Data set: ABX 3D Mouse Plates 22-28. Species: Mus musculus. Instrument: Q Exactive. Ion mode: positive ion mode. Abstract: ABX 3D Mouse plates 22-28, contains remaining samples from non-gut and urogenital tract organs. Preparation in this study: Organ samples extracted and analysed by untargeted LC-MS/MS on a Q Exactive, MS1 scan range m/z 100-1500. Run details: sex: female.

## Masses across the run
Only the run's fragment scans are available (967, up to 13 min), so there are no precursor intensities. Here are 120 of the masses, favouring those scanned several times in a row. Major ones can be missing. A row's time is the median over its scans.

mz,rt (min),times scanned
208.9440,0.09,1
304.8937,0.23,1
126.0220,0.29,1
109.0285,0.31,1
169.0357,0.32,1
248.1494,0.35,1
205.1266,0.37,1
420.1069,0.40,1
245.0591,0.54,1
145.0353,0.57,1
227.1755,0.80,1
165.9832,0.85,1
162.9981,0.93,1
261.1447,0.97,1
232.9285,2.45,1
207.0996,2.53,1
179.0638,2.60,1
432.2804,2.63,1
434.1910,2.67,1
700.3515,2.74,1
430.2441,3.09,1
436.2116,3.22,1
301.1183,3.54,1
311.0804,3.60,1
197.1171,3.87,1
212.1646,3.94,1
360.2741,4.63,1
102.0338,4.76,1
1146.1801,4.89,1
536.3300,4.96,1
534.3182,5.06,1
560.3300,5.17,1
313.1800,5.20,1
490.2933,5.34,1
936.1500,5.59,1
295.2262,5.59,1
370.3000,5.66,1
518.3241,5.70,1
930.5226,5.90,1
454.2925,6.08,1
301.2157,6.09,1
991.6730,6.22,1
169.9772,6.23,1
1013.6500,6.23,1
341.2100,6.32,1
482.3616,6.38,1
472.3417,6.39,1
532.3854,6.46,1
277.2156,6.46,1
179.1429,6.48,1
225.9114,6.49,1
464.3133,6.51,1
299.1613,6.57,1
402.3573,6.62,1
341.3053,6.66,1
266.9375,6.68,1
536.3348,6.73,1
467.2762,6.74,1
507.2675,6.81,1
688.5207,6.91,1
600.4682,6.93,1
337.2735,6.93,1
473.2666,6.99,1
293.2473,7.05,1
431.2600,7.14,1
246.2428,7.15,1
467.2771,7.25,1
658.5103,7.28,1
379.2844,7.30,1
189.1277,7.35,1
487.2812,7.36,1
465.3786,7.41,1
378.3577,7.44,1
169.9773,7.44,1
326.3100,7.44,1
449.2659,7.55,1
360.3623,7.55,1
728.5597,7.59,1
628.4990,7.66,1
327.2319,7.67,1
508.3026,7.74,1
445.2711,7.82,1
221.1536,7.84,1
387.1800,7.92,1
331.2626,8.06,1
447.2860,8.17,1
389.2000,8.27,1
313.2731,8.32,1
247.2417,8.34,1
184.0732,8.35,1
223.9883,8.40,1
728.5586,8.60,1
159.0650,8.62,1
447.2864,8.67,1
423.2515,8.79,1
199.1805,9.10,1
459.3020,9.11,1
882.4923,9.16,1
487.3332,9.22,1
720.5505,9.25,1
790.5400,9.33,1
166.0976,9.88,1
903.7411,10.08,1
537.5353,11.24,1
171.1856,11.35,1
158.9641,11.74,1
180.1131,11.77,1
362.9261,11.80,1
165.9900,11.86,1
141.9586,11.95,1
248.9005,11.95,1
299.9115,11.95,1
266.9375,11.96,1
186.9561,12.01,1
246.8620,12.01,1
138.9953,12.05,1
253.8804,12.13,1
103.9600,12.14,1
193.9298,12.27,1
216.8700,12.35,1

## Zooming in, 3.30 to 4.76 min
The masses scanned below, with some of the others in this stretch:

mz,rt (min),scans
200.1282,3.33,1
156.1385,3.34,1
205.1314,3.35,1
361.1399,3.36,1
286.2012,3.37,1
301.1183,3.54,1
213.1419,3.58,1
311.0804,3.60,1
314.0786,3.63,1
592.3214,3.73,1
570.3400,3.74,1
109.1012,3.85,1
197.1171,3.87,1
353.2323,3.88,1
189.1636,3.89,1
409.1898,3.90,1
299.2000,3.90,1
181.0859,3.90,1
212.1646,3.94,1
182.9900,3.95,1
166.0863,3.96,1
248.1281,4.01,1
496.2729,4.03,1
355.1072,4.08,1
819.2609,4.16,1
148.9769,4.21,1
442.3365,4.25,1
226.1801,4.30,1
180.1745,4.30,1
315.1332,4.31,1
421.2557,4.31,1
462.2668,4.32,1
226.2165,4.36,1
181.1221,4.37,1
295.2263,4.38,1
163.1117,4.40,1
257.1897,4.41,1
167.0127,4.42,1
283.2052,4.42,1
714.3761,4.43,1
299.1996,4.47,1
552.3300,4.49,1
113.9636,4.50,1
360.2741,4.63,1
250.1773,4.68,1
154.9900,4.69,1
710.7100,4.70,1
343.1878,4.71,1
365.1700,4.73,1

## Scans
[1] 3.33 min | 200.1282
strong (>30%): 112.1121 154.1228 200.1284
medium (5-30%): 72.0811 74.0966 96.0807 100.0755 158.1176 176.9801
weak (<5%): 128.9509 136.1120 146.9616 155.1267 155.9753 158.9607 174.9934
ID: Peaks explained: 158.1176 C8H16NO2+, 154.1228 C9H16NO+, 112.1121 C7H14N+, 96.0807 C6H10N+, 74.0966 C4H12N+, 72.0811 C4H10N+. C10H18NO3+; most likely C10H17NO3 as [M+H]+. No structure assigned. Class: Carboxylic acids and derivatives.
Possible structures for C10H17NO3 [M+H]+ (probability): CC(=O)CC(C)=NC(C(=O)O)C(C)C (in silico) (15%) | something else (85%)

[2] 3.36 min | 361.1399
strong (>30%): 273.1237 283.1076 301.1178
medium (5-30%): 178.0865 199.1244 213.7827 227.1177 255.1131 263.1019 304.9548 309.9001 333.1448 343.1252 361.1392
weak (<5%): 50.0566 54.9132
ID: Assigned product ions: 301.1178 C16H17N2O4+, 283.1076 C16H15N2O3+, 273.1237 C15H17N2O3+, 255.1131 C15H15N2O2+. C18H21N2O6+; most likely C18H20N2O6 as [M+H]+. No structure assigned.
Possible structures for C18H20N2O6 [M+H]+ (probability): CC1=C(CCC(=O)O)C(=Cc2[nH]c(C=O)c(C)c2CCC(=O)O)NC1=O (in silico) (9%) | Cc1c(-c2[nH]c(C=O)c(CCC(=O)O)c2C)[nH]c(C=O)c1CCC(=O)O (in silico) (3%) | Cc1c(C=O)[nH]c(-c2[nH]c(C=O)c(C)c2CCC(=O)O)c1CCC(=O)O (in silico) (3%) | something else (85%)

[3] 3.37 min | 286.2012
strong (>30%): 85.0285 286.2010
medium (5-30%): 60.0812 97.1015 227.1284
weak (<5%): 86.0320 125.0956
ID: Assigned ions: 227.1284 C12H19O4+, 85.0285 C4H5O2+. Ion formula C15H28NO4+; adduct and structure open. Class: Fatty Acyls.

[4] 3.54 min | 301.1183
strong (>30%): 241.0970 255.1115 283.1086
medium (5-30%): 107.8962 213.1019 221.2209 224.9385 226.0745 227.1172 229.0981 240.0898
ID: Peaks explained: 283.1086 C16H15N2O3+, 255.1115 C15H15N2O2+, 241.0970 C14H13N2O2+. C16H17N2O4+; most likely C16H16N2O4 as [M+H]+. No structure assigned.
Possible structures for C16H16N2O4 [M+H]+ (probability): C=CC1=C(C)C(=CC2=NC(=O)C(CCC(=O)O)=C2C)NC1=O (16%) | something else (84%)

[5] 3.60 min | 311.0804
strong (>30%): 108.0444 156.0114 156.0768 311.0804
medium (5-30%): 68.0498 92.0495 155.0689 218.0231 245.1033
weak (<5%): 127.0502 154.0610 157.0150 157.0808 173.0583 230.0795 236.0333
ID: Peaks explained: 245.1033 C12H13N4O2+, 218.0231 C6H8N3O4S+, 156.0768 C6H10N3O2+, 156.0114 C6H6NO2S+, 108.0444 C6H6NO+, 92.0495 C6H6N+. C12H14N4O4S, seen as [M+H]+. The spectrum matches Sulfadimethoxine, COc1cc(NS(=O)(=O)c2ccc(N)cc2)nc(OC)n1 (MSI level 2). The isomer Sulfadoxine (COc1ncnc(NS(=O)(=O)c2ccc(N)cc2)c1OC) fits about as well. Class: Benzenoids > Benzene and substituted derivatives.

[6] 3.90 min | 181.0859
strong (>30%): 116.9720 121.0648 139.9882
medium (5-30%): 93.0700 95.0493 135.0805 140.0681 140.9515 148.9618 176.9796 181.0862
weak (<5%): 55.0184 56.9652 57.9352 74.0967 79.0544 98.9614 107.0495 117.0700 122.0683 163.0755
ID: Fragments: 121.0648 C8H9O+, 95.0493 C6H7O+. Ion formula C10H13O3+; adduct and structure open. Some main peaks are unassigned, so the spectrum may be mixed.

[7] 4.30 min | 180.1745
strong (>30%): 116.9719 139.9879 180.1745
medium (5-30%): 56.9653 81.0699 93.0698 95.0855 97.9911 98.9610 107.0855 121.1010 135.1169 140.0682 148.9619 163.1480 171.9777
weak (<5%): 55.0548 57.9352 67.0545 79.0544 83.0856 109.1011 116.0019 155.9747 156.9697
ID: Ion formula C12H22N+; adduct and structure open. A better scan would help confirm this. Some main peaks are unassigned, so the spectrum may be mixed.

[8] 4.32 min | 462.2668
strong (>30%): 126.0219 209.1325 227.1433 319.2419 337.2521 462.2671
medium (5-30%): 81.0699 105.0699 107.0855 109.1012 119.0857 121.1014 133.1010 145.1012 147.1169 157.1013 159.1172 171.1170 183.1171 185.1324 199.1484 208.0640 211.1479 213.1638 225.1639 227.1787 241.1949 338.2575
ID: Tentative composition C26H40NO4S+.

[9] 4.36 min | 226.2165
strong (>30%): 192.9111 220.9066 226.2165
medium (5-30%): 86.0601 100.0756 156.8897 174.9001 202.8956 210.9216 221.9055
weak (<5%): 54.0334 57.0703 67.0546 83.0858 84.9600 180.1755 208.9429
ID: Likely inorganic or metal-containing ion.

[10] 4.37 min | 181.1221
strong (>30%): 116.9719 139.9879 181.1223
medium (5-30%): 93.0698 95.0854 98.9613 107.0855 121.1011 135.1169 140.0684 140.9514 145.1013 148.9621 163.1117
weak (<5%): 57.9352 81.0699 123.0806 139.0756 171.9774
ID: Assigned ions: 163.1117 C11H15O+, 135.1169 C10H15+. Likely Dihydroactinidiolide, CC1(C)CCCC2(C)OC(=O)C=C12 (C11H16O2, [M+H]+).

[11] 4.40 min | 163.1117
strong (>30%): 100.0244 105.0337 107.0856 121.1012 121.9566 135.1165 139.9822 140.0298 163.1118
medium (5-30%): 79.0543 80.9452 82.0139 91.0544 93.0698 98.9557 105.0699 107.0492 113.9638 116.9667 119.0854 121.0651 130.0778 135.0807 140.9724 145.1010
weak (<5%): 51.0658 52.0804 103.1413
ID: Ion formula C11H15O+; adduct and structure open.

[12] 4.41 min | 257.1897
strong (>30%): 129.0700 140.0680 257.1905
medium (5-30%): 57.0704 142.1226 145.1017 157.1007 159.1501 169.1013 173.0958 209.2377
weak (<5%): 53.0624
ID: Fragment formulas: 145.1017 C11H13+, 129.0700 C10H9+. Tentative composition C18H25O+.
Possible structures for C18H24O [M+H]+ (probability): CCC1(C)CCC(C)c2c1cc(C)c1c2CCC1=O (16%) | 1-(8-tert-butyl-5,5-dimethyl-6H-naphthalen-2-yl)ethanone, CC(=O)c1ccc2c(c1)C(C(C)(C)C)=CCC2(C)C (5%) | CC1CC(=O)c2cc3c(cc21)C(C)(C)CCC3(C)C (4%) | 5,9-dimethyl-1-phenyldec-9-en-1-yn-3-ol, C=C(C)CCCC(C)CC(O)C#Cc1ccccc1 (4%) | something else (71%)

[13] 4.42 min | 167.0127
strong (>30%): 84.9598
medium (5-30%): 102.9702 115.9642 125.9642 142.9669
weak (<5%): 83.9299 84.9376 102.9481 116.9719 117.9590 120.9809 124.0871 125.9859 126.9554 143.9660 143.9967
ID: Likely inorganic or metal-containing ion.

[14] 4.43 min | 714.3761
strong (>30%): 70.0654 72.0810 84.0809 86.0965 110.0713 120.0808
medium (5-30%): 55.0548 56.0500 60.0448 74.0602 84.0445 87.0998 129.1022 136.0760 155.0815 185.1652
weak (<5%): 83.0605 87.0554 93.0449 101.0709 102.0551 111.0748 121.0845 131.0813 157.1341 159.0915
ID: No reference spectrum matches. No formula scored well. Low-mass fragments fit 120.0808 C8H10N+, 86.0965 C5H12N+, 84.0809 C5H10N+, 72.0810 C4H10N+, 70.0654 C4H8N+. Commonly read as 120.0808 (phenylalanine immonium), 86.0965 (leucine or isoleucine immonium), 84.0809 (lysine or pipecolate immonium), though other structures fit.

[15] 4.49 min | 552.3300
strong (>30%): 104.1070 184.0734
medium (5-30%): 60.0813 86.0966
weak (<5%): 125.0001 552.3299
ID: Assigned ions: 184.0734 C5H15NO4P+, 104.1070 C5H14NO+, 86.0966 C5H12N+. Tentatively the lipid LPC 18:2;O2 (C26H50NO9P, [M+H]+).

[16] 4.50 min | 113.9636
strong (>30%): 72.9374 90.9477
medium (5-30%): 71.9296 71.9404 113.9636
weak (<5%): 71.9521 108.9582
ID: Likely inorganic or metal-containing ion.

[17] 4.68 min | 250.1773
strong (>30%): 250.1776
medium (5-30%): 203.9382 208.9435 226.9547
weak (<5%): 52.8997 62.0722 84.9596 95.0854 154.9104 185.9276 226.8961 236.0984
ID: Likely inorganic or metal-containing ion.

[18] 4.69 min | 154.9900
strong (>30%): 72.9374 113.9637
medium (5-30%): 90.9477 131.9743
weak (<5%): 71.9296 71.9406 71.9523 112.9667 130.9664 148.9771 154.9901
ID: Likely inorganic or metal-containing ion.

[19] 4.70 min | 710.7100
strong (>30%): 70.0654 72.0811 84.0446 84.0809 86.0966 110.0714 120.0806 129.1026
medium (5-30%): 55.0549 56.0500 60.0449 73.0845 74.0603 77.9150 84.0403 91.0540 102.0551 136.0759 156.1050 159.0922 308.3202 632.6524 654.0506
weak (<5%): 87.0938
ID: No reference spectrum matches. No formula scored well. Low-mass fragments fit 120.0806 C8H10N+, 86.0966 C5H12N+, 84.0809 C5H10N+, 72.0811 C4H10N+, 70.0654 C4H8N+. Commonly read as 120.0806 (phenylalanine immonium), 86.0966 (leucine or isoleucine immonium), 84.0809 (lysine or pipecolate immonium), though other structures fit.

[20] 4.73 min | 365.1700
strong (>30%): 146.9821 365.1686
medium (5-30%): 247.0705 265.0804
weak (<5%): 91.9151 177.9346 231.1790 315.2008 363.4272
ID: Fragment formulas: 265.0804 C8H19NaO6P+, 146.9821 C2H5NaO4P+. Likely bis(2-butoxyethyl) 2-hydroxyethyl phosphate, CCCCOCCOP(=O)(OCCO)OCCOCCCC (C14H31O7P, [M+Na]+). Class: Organic phosphoric acids and derivatives.
Possible structures for C14H31O7P [M+Na]+ (probability): bis(2-butoxyethyl) 2-hydroxyethyl phosphate, CCCCOCCOP(=O)(OCCO)OCCOCCCC (71%) | something else (29%)

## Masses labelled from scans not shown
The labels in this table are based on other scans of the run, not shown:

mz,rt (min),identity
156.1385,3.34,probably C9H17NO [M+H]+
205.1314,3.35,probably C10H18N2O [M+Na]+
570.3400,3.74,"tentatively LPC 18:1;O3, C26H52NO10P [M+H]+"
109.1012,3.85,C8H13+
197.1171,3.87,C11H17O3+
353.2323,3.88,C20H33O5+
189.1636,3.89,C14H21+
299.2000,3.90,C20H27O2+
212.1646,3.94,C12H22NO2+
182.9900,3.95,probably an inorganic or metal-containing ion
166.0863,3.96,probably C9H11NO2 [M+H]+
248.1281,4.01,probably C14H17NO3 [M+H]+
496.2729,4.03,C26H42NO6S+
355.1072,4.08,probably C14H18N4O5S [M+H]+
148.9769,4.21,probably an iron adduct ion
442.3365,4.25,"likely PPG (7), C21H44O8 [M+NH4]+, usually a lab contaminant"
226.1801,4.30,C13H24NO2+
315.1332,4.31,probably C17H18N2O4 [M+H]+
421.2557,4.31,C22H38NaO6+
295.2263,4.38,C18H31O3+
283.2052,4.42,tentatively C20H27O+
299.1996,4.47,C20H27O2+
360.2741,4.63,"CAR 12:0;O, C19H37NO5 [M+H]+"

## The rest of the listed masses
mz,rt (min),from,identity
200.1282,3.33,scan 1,probably C10H17NO3 [M+H]+
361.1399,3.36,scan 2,probably C18H20N2O6 [M+H]+
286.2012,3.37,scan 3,C15H28NO4+
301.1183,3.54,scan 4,probably C16H16N2O4 [M+H]+
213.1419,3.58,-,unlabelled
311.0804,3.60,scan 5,"putatively Sulfadimethoxine or an isomer, C12H14N4O4S [M+H]+, often an added standard"
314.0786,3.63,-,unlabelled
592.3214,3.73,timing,probably [M+Na]+ of the molecule that gives 570.3400 (tentatively LPC 18:1;O3)
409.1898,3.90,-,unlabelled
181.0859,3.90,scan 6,probably C10H13O3+ (the spectrum may be mixed)
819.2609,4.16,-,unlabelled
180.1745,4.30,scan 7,probably C12H22N+ (the spectrum may be mixed)
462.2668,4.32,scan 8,tentatively C26H40NO4S+
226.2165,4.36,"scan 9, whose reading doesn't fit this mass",unlabelled
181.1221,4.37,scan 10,"likely Dihydroactinidiolide, C11H16O2 [M+H]+"
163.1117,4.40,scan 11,C11H15O+
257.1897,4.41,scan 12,tentatively C18H25O+
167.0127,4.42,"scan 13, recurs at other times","probably an inorganic or metal-containing ion (perhaps background, or a peak's tail)"
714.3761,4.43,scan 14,unlabelled
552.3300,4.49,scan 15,"tentatively LPC 18:2;O2, C26H50NO9P [M+H]+"
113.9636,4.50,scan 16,probably an inorganic or metal-containing ion
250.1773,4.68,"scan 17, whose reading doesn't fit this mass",unlabelled
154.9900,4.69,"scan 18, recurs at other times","probably an inorganic or metal-containing ion (perhaps background, or a peak's tail)"
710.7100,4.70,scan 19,unlabelled
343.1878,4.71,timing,"probably [M+H]+ of the molecule that gives 365.1700 (likely bis(2-butoxyethyl) 2-hydroxyethyl phosphate), usually a lab contaminant"
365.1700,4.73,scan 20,"likely bis(2-butoxyethyl) 2-hydroxyethyl phosphate, C14H31O7P [M+Na]+, usually a lab contaminant"

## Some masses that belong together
- At 3.74 min, 2 masses probably come from one molecule, tentatively LPC 18:1;O3 (C26H52NO10P): 570.3400 [M+H]+ and 592.3214 [M+Na]+.
- At 4.73 min, 2 masses probably come from one molecule, likely bis(2-butoxyethyl) 2-hydroxyethyl phosphate (C14H31O7P), usually a lab contaminant: 365.1700 [M+Na]+ and 343.1878 [M+H]+.